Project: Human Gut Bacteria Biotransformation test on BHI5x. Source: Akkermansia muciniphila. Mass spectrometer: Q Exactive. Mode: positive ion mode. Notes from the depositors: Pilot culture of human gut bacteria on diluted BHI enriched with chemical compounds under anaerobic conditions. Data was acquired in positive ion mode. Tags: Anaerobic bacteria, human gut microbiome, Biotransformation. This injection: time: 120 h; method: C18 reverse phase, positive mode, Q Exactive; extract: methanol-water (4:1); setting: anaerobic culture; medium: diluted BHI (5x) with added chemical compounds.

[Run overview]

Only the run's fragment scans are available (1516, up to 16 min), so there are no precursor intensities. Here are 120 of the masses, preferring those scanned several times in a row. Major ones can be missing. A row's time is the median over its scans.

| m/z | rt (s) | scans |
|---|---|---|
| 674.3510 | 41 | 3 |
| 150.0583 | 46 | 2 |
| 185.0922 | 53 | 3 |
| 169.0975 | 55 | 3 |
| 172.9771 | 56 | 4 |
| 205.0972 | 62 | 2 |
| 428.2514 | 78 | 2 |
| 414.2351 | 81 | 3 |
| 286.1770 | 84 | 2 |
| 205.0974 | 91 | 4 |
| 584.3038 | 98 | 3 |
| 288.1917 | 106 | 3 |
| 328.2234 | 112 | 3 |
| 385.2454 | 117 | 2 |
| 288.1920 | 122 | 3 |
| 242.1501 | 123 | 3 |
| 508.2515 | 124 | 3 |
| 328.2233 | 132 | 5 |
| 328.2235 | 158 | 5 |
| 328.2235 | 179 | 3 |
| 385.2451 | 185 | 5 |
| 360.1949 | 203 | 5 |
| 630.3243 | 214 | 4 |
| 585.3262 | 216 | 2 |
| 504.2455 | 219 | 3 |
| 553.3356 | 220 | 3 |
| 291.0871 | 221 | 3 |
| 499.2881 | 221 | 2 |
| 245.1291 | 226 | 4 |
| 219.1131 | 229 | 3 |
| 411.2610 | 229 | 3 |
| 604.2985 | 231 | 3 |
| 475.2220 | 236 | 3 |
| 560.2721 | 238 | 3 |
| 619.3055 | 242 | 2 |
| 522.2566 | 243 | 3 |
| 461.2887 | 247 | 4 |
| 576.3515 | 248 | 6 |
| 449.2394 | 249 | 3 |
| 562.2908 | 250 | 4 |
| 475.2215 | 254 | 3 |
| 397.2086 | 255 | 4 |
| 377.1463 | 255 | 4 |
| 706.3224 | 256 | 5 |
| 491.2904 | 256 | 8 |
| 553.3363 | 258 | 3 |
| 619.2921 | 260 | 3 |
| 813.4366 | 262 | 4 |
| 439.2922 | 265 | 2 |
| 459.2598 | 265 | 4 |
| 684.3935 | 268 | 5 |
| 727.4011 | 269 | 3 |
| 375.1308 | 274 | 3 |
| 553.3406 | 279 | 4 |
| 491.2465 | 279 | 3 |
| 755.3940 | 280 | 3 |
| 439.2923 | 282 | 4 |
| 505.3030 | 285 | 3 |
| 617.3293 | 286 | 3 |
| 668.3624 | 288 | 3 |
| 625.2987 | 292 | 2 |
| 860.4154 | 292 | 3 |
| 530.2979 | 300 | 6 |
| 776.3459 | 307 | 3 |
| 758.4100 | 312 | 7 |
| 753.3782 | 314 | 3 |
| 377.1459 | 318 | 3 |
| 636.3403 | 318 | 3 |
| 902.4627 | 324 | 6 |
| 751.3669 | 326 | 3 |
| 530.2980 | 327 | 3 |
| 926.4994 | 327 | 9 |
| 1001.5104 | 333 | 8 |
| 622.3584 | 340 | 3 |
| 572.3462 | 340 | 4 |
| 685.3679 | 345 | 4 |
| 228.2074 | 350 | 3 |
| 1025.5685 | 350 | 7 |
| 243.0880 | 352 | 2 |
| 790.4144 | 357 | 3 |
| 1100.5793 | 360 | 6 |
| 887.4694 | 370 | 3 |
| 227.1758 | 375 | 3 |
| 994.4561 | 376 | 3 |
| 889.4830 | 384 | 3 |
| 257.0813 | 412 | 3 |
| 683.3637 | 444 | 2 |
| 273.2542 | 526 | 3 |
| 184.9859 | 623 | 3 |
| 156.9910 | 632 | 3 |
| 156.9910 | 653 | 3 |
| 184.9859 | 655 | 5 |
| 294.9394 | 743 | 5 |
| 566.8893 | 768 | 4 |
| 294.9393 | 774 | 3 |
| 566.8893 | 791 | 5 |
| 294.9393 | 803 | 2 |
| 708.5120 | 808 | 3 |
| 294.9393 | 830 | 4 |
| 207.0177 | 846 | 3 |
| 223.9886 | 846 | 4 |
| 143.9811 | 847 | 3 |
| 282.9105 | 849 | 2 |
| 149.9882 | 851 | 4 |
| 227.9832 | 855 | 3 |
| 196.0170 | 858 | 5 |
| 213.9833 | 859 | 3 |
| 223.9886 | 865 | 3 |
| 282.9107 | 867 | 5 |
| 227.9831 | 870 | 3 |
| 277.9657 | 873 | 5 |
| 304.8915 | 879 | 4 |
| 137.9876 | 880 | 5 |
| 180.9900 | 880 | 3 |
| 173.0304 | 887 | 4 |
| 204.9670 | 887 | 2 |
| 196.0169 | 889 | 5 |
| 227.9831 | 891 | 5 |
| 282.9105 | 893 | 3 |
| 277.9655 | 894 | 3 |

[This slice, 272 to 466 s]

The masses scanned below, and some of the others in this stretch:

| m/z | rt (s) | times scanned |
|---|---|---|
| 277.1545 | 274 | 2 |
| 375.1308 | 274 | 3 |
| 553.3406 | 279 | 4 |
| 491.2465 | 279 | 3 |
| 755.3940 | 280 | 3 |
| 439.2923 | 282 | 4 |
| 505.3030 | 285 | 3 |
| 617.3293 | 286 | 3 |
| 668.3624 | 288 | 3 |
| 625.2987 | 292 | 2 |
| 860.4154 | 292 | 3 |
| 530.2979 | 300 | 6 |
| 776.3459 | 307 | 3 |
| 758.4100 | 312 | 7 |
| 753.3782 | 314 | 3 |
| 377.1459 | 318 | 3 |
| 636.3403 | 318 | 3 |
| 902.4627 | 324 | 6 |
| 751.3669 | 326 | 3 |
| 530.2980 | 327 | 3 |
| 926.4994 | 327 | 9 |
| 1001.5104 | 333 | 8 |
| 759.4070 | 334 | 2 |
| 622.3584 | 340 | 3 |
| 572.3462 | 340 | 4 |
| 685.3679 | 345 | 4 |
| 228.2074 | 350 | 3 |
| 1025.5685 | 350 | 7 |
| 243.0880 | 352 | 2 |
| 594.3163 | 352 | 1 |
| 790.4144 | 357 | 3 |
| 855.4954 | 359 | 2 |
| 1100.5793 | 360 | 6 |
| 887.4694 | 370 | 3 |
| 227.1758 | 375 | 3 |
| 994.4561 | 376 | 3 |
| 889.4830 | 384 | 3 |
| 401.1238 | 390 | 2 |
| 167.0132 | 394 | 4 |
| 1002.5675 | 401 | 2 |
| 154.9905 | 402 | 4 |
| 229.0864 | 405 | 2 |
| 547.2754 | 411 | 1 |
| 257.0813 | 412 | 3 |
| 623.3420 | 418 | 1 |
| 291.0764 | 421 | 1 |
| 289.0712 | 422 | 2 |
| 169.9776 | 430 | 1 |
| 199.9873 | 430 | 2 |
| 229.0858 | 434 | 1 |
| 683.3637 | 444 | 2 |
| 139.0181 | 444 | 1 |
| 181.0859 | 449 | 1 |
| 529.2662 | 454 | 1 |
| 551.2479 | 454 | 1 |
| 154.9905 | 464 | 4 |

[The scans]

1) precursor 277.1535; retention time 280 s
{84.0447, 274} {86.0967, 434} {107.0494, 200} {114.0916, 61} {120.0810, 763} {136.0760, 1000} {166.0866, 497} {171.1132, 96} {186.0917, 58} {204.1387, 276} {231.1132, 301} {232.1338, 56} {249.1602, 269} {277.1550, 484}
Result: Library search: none. No confident formula. Small ions: 171.1132 C8H15N2O2+, 166.0866 C9H12NO2+, 136.0760 C8H10NO+, 120.0810 C8H10N+, 114.0916 C6H12NO+, 107.0494 C7H7O+, 86.0967 C5H12N+, 84.0447 C4H6NO+.

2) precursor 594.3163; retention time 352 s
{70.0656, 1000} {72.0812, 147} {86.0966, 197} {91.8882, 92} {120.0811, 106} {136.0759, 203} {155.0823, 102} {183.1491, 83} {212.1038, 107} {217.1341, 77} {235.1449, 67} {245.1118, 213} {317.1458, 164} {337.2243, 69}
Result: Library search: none. Formula candidates: C31H45N3NaO7+, score 0.12. Small ions: 155.0823 C7H11N2O2+, 136.0759 C8H10NO+, 120.0811 C8H10N+, 86.0966 C5H12N+, 72.0812 C4H10N+, 70.0656 C4H8N+.

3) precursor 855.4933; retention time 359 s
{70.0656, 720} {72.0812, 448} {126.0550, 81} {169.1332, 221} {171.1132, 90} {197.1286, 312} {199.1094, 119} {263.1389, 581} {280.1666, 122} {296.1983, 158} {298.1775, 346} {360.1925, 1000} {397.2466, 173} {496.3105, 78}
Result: Tentative composition C38H67N10O12+. Another ion of the same compound would help confirm this. (p = 0.57).
Peak assignments:
- 397.2466: C20H29N8O+
- 280.1666: C14H22N3O3+
- 263.1389: C14H19N2O3+
- 197.1286: C10H17N2O2+
- 171.1132: C8H15N2O2+
- 169.1332: C9H17N2O+
- 126.0550: C6H8NO2+
- 72.0812: C4H10N+
- 70.0656: C4H8N+

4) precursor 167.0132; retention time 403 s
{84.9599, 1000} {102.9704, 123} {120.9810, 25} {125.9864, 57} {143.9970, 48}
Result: Likely inorganic or metal-containing ion. (p = 0.80)

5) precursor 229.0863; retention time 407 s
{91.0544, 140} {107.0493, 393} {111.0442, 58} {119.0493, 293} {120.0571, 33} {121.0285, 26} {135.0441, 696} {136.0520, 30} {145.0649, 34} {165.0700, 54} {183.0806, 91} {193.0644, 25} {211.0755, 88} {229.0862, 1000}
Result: [M+H]+ of C14H12O3, probably O=C1C=C(C=Cc2ccc(O)cc2)C=C(O)C1. (p = 0.75). Likely class: Stilbenes.
Chance of each structure for C14H12O3 [M+H]+:
- O=C1C=C(C=Cc2ccc(O)cc2)C=C(O)C1 75%
- something else 25%
Peak assignments:
- 229.0862: C14H13O3+ (precursor)
- 211.0755: C14H11O2+
- 183.0806: C13H11O+
- 165.0700: C13H9+
- 145.0649: C10H9O+
- 135.0441: C8H7O2+ from *C=CC1=CC(=O)CC(O)=C1
- 119.0493: C8H7O+ from *C=Cc1ccc(O)cc1
- 111.0442: C6H7O2+ from *C1=CC(=O)CC(O)=C1
- 107.0493: C7H7O+
- 91.0544: C7H7+ benzyl/tropylium

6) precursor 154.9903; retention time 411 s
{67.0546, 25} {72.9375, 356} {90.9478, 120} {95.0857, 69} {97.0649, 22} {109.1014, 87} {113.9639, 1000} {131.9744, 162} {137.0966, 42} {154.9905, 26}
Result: Likely inorganic or metal-containing ion. (p = 0.80)

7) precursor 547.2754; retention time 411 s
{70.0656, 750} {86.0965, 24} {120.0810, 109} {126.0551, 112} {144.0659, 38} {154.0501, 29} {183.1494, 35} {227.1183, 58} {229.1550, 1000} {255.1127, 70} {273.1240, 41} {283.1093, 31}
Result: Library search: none. Formula candidates: C20H44N4O11P+, score 0.11. Small ions: 126.0551 C6H8NO2+, 120.0810 C8H10N+, 70.0656 C4H8N+.

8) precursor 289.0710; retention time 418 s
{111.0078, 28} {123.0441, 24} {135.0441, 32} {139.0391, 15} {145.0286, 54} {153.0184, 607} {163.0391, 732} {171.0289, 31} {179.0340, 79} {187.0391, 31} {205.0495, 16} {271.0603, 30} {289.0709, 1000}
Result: [M+H]+ of C15H12O6; probably Eriodictyol, O=C1CC(c2ccc(O)c(O)c2)Oc2cc(O)cc(O)c21 or a near isomer. (p = 0.89). Likely class: Linear 1,3-diarylpropanoids.
Chance of each structure for C15H12O6 [M+H]+:
- Eriodictyol, O=C1CC(c2ccc(O)c(O)c2)Oc2cc(O)cc(O)c21 47%
- 2',3,4,4',6'-pentahydroxychalcone, O=C(C=Cc1ccc(O)c(O)c1)c1c(O)cc(O)cc1O 22%
- something else 31%
Peak assignments:
- 289.0709: C15H13O6+ (precursor)
- 271.0603: C15H11O5+
- 187.0391: C11H7O3+
- 179.0340: C9H7O4+
- 171.0289: C7H7O5+
- 163.0391: C9H7O3+
- 153.0184: C7H5O4+
- 145.0286: C9H5O2+
- 135.0441: C8H7O2+

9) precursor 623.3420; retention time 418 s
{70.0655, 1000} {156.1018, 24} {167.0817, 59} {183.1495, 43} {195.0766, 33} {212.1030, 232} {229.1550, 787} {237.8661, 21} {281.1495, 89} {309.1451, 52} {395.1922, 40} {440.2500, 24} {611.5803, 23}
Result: Ion C29H47N6O9+, likely [M+H]+ of C29H46N6O9; structure open. (p = 0.74).
Peak assignments:
- 395.1922: C18H27N4O6+
- 309.1451: C15H21N2O5+
- 281.1495: C14H21N2O4+
- 229.1550: C11H21N2O3+
- 212.1030: C9H14N3O3+
- 183.1495: C10H19N2O+
- 167.0817: C8H11N2O2+
- 70.0655: C4H8N+

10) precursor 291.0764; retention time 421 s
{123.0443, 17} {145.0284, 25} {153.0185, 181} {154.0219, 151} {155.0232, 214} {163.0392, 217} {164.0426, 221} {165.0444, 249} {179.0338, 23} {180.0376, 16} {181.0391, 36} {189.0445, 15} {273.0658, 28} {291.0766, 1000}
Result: Tentative composition C17H11N2O3+. Another ion of the same compound would help confirm this.

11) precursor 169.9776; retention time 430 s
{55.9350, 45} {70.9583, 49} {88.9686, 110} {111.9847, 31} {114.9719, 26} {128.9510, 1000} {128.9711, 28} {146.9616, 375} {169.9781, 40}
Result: Likely inorganic or metal-containing ion. (p = 0.80)

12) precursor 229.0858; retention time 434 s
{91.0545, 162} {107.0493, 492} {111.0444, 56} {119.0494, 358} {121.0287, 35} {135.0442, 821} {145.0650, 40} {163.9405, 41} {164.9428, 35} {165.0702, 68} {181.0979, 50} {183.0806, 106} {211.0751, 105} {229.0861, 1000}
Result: [M+H]+ of C14H12O3, probably O=C1C=C(C=Cc2ccc(O)cc2)C=C(O)C1. (p = 0.75). Likely class: Stilbenes.
Chance of each structure for C14H12O3 [M+H]+:
- O=C1C=C(C=Cc2ccc(O)cc2)C=C(O)C1 75%
- something else 25%
Peak assignments:
- 229.0861: C14H13O3+ (precursor)
- 211.0751: C14H11O2+
- 183.0806: C13H11O+
- 165.0702: C13H9+
- 145.0650: C10H9O+
- 135.0442: C8H7O2+ from *C=CC1=CC(=O)CC(O)=C1
- 121.0287: C7H5O2+
- 119.0494: C8H7O+ from *C=Cc1ccc(O)cc1
- 111.0444: C6H7O2+ from *C1=CC(=O)CC(O)=C1
- 107.0493: C7H7O+
- 91.0545: C7H7+ benzyl/tropylium

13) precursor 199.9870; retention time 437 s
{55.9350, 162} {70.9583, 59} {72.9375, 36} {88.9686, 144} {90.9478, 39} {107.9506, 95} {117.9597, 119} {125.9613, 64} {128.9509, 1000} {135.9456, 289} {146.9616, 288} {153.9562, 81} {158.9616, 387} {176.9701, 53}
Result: Likely inorganic or metal-containing ion. (p = 0.80)

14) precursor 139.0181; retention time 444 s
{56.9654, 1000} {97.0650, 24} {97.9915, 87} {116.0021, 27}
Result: Likely calcium adduct ion: CaC4H7N2O+. This scan alone may not settle the call. (p = 0.90)

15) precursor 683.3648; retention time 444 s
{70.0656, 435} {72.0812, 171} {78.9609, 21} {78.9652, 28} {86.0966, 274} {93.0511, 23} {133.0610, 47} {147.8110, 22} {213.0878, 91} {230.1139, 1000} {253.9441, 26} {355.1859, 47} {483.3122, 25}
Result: Tentative composition C31H51N6O11+. (p = 0.88).
Peak assignments:
- 355.1859: C17H27N2O6+
- 230.1139: C9H16N3O4+
- 133.0610: C4H9N2O3+
- 86.0966: C5H12N+
- 72.0812: C4H10N+
- 70.0656: C4H8N+

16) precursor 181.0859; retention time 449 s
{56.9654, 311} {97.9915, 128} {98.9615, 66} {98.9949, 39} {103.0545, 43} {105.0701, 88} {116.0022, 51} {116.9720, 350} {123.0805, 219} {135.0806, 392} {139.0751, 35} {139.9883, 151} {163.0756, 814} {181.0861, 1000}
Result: Tentatively 1-acetyl-2,4-dimethoxybenzene, COc1ccc(C(C)=O)c(OC)c1 (C10H12O3, [M+H]+). (p = 0.63). Likely class: Organooxygen compounds.
Chance of each structure for C10H12O3 [M+H]+:
- 1-acetyl-2,4-dimethoxybenzene, COc1ccc(C(C)=O)c(OC)c1 63%
- 2',6'-Dimethoxyacetophenone, COc1cccc(OC)c1C(C)=O 9%
- COc1cc(C)c(C(C)=O)c(O)c1 7%
- 1-(2-hydroxy-6-methoxy-4-methylphenyl)ethan-1-one, COc1cc(C)cc(O)c1C(C)=O 3%
- something else 18%
Peak assignments:
- 181.0861: C10H13O3+ (precursor)
- 163.0756: C10H11O2+
- 139.0751: C8H11O2+
- 135.0806: C9H11O+
- 123.0805: C8H11O+
- 105.0701: C8H9+
- 103.0545: C8H7+

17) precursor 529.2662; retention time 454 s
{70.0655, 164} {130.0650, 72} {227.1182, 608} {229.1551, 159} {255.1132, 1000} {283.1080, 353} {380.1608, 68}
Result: Ion C27H37N4O7+, likely [M+H]+ of C27H36N4O7; structure open. Another ion of the same compound would help confirm this. (p = 0.80).
Peak assignments:
- 380.1608: C21H22N3O4+
- 283.1080: C16H15N2O3+
- 255.1132: C15H15N2O2+
- 229.1551: C11H21N2O3+
- 227.1182: C14H15N2O+
- 130.0650: C9H8N+
- 70.0655: C4H8N+

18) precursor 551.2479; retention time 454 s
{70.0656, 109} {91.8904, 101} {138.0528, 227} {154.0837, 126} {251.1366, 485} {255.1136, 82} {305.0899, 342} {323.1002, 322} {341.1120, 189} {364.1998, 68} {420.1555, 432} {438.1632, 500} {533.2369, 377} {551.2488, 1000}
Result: Appears at about the same time as scan 17, and together they fit one molecule, C27H36N4O7, as [M+H]+ there and [M+Na]+ here. So this ion is probably C27H36N4NaO7+.
Peak assignments:
- 551.2488: C27H36N4NaO7+ (precursor)
- 533.2369: C27H34N4NaO6+
- 438.1632: C21H25N3NaO6+
- 364.1998: C20H27N3NaO2+
- 341.1120: C16H18N2NaO5+
- 305.0899: C16H14N2NaO3+
- 255.1136: C15H15N2O2+
- 251.1366: C11H20N2NaO3+
- 154.0837: C6H13NNaO2+
- 138.0528: C5H9NNaO2+
- 70.0656: C4H8N+

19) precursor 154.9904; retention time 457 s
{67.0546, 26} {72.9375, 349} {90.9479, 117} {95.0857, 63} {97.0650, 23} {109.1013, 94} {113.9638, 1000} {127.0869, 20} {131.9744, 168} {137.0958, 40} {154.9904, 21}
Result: Likely inorganic or metal-containing ion. (p = 0.80)

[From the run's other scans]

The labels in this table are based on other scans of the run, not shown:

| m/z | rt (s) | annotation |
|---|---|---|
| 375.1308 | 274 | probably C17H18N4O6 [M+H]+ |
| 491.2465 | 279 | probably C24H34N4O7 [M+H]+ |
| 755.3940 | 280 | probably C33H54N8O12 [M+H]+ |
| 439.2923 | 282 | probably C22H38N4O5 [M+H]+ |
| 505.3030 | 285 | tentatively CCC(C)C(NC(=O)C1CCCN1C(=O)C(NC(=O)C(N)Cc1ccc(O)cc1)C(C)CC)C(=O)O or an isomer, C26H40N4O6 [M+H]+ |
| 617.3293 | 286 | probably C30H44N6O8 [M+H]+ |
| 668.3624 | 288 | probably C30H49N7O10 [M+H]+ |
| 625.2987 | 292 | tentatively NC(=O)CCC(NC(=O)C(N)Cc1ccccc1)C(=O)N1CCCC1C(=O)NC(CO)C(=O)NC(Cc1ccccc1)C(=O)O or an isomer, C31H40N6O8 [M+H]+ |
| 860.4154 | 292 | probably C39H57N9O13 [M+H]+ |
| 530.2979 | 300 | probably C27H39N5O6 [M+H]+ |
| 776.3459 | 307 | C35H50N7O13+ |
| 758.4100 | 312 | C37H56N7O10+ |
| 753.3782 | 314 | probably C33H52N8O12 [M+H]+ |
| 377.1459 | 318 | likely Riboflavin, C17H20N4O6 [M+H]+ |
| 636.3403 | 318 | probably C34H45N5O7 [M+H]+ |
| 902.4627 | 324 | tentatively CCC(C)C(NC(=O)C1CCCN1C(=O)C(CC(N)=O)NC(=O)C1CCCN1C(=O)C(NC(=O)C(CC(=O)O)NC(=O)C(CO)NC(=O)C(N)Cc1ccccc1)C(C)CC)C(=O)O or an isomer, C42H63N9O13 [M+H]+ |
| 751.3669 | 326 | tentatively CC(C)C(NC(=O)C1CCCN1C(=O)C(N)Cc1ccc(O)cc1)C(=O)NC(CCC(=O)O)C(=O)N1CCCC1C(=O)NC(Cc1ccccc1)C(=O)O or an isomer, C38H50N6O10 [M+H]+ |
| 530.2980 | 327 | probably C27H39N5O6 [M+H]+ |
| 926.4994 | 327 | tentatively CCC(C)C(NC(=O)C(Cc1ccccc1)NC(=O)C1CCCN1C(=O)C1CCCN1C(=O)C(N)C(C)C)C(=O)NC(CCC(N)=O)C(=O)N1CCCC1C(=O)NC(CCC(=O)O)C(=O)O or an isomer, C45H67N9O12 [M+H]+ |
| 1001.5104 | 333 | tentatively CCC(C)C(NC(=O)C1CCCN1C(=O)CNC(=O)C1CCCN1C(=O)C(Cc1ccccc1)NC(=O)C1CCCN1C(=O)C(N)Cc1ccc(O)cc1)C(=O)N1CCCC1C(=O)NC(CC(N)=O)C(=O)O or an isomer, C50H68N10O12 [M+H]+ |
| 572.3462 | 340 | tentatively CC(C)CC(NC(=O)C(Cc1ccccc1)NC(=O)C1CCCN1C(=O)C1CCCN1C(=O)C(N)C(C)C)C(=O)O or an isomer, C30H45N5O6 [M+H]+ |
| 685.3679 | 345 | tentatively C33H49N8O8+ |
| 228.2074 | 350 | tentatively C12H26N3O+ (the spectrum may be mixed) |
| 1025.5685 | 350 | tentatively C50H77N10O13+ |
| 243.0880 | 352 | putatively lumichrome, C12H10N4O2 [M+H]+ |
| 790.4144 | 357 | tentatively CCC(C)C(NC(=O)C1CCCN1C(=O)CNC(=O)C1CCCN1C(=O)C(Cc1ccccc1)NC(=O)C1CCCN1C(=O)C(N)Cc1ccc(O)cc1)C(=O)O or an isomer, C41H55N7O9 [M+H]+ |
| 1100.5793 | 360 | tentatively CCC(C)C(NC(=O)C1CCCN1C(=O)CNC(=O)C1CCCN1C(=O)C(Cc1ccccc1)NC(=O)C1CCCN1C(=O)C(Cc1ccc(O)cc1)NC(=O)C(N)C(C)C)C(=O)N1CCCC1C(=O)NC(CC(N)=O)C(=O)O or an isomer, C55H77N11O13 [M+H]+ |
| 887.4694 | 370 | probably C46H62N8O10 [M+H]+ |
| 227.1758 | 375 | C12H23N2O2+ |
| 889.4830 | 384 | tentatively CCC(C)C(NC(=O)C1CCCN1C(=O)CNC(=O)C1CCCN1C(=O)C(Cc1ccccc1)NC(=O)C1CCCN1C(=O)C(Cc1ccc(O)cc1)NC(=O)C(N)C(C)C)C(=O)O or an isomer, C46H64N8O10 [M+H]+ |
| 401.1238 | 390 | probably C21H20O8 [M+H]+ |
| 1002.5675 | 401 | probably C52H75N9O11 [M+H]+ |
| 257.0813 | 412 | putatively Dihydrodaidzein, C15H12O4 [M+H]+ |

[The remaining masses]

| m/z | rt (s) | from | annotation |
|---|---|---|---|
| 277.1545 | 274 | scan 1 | no label |
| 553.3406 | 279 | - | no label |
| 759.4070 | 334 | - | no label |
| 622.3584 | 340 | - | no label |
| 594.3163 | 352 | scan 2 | no label |
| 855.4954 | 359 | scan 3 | tentatively C38H67N10O12+ |
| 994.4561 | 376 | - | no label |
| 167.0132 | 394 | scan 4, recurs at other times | probably an inorganic or metal-containing ion (perhaps background, or a peak's tail) |
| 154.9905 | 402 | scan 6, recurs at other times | probably an inorganic or metal-containing ion (perhaps background, or a peak's tail) |
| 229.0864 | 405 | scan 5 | likely O=C1C=C(C=Cc2ccc(O)cc2)C=C(O)C1, C14H12O3 [M+H]+ |
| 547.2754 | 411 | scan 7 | no label |
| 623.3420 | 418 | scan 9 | probably C29H46N6O9 [M+H]+ |
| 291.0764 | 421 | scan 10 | tentatively C17H11N2O3+ |
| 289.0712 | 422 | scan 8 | likely Eriodictyol or an isomer, C15H12O6 [M+H]+ |
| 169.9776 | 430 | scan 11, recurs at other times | probably an inorganic or metal-containing ion (perhaps background, or a peak's tail) |
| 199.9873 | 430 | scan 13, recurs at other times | probably an inorganic or metal-containing ion (perhaps background, or a peak's tail) |
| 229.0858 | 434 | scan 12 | likely O=C1C=C(C=Cc2ccc(O)cc2)C=C(O)C1, C14H12O3 [M+H]+ |
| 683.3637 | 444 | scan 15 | tentatively C31H51N6O11+ |
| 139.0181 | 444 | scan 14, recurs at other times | probably a calcium adduct ion (perhaps background, or a peak's tail) |
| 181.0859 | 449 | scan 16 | tentatively 1-acetyl-2,4-dimethoxybenzene, C10H12O3 [M+H]+ |
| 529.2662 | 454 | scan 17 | probably C27H36N4O7 [M+H]+ |
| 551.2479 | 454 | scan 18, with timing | probably [M+Na]+ of the molecule that gives 529.2662 (C27H36N4O7) |
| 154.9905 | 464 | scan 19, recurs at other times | probably an inorganic or metal-containing ion (perhaps background, or a peak's tail) |

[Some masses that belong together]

- At 454 s, 2 masses probably come from one molecule, C27H36N4O7: 529.2662 [M+H]+ and 551.2479 [M+Na]+.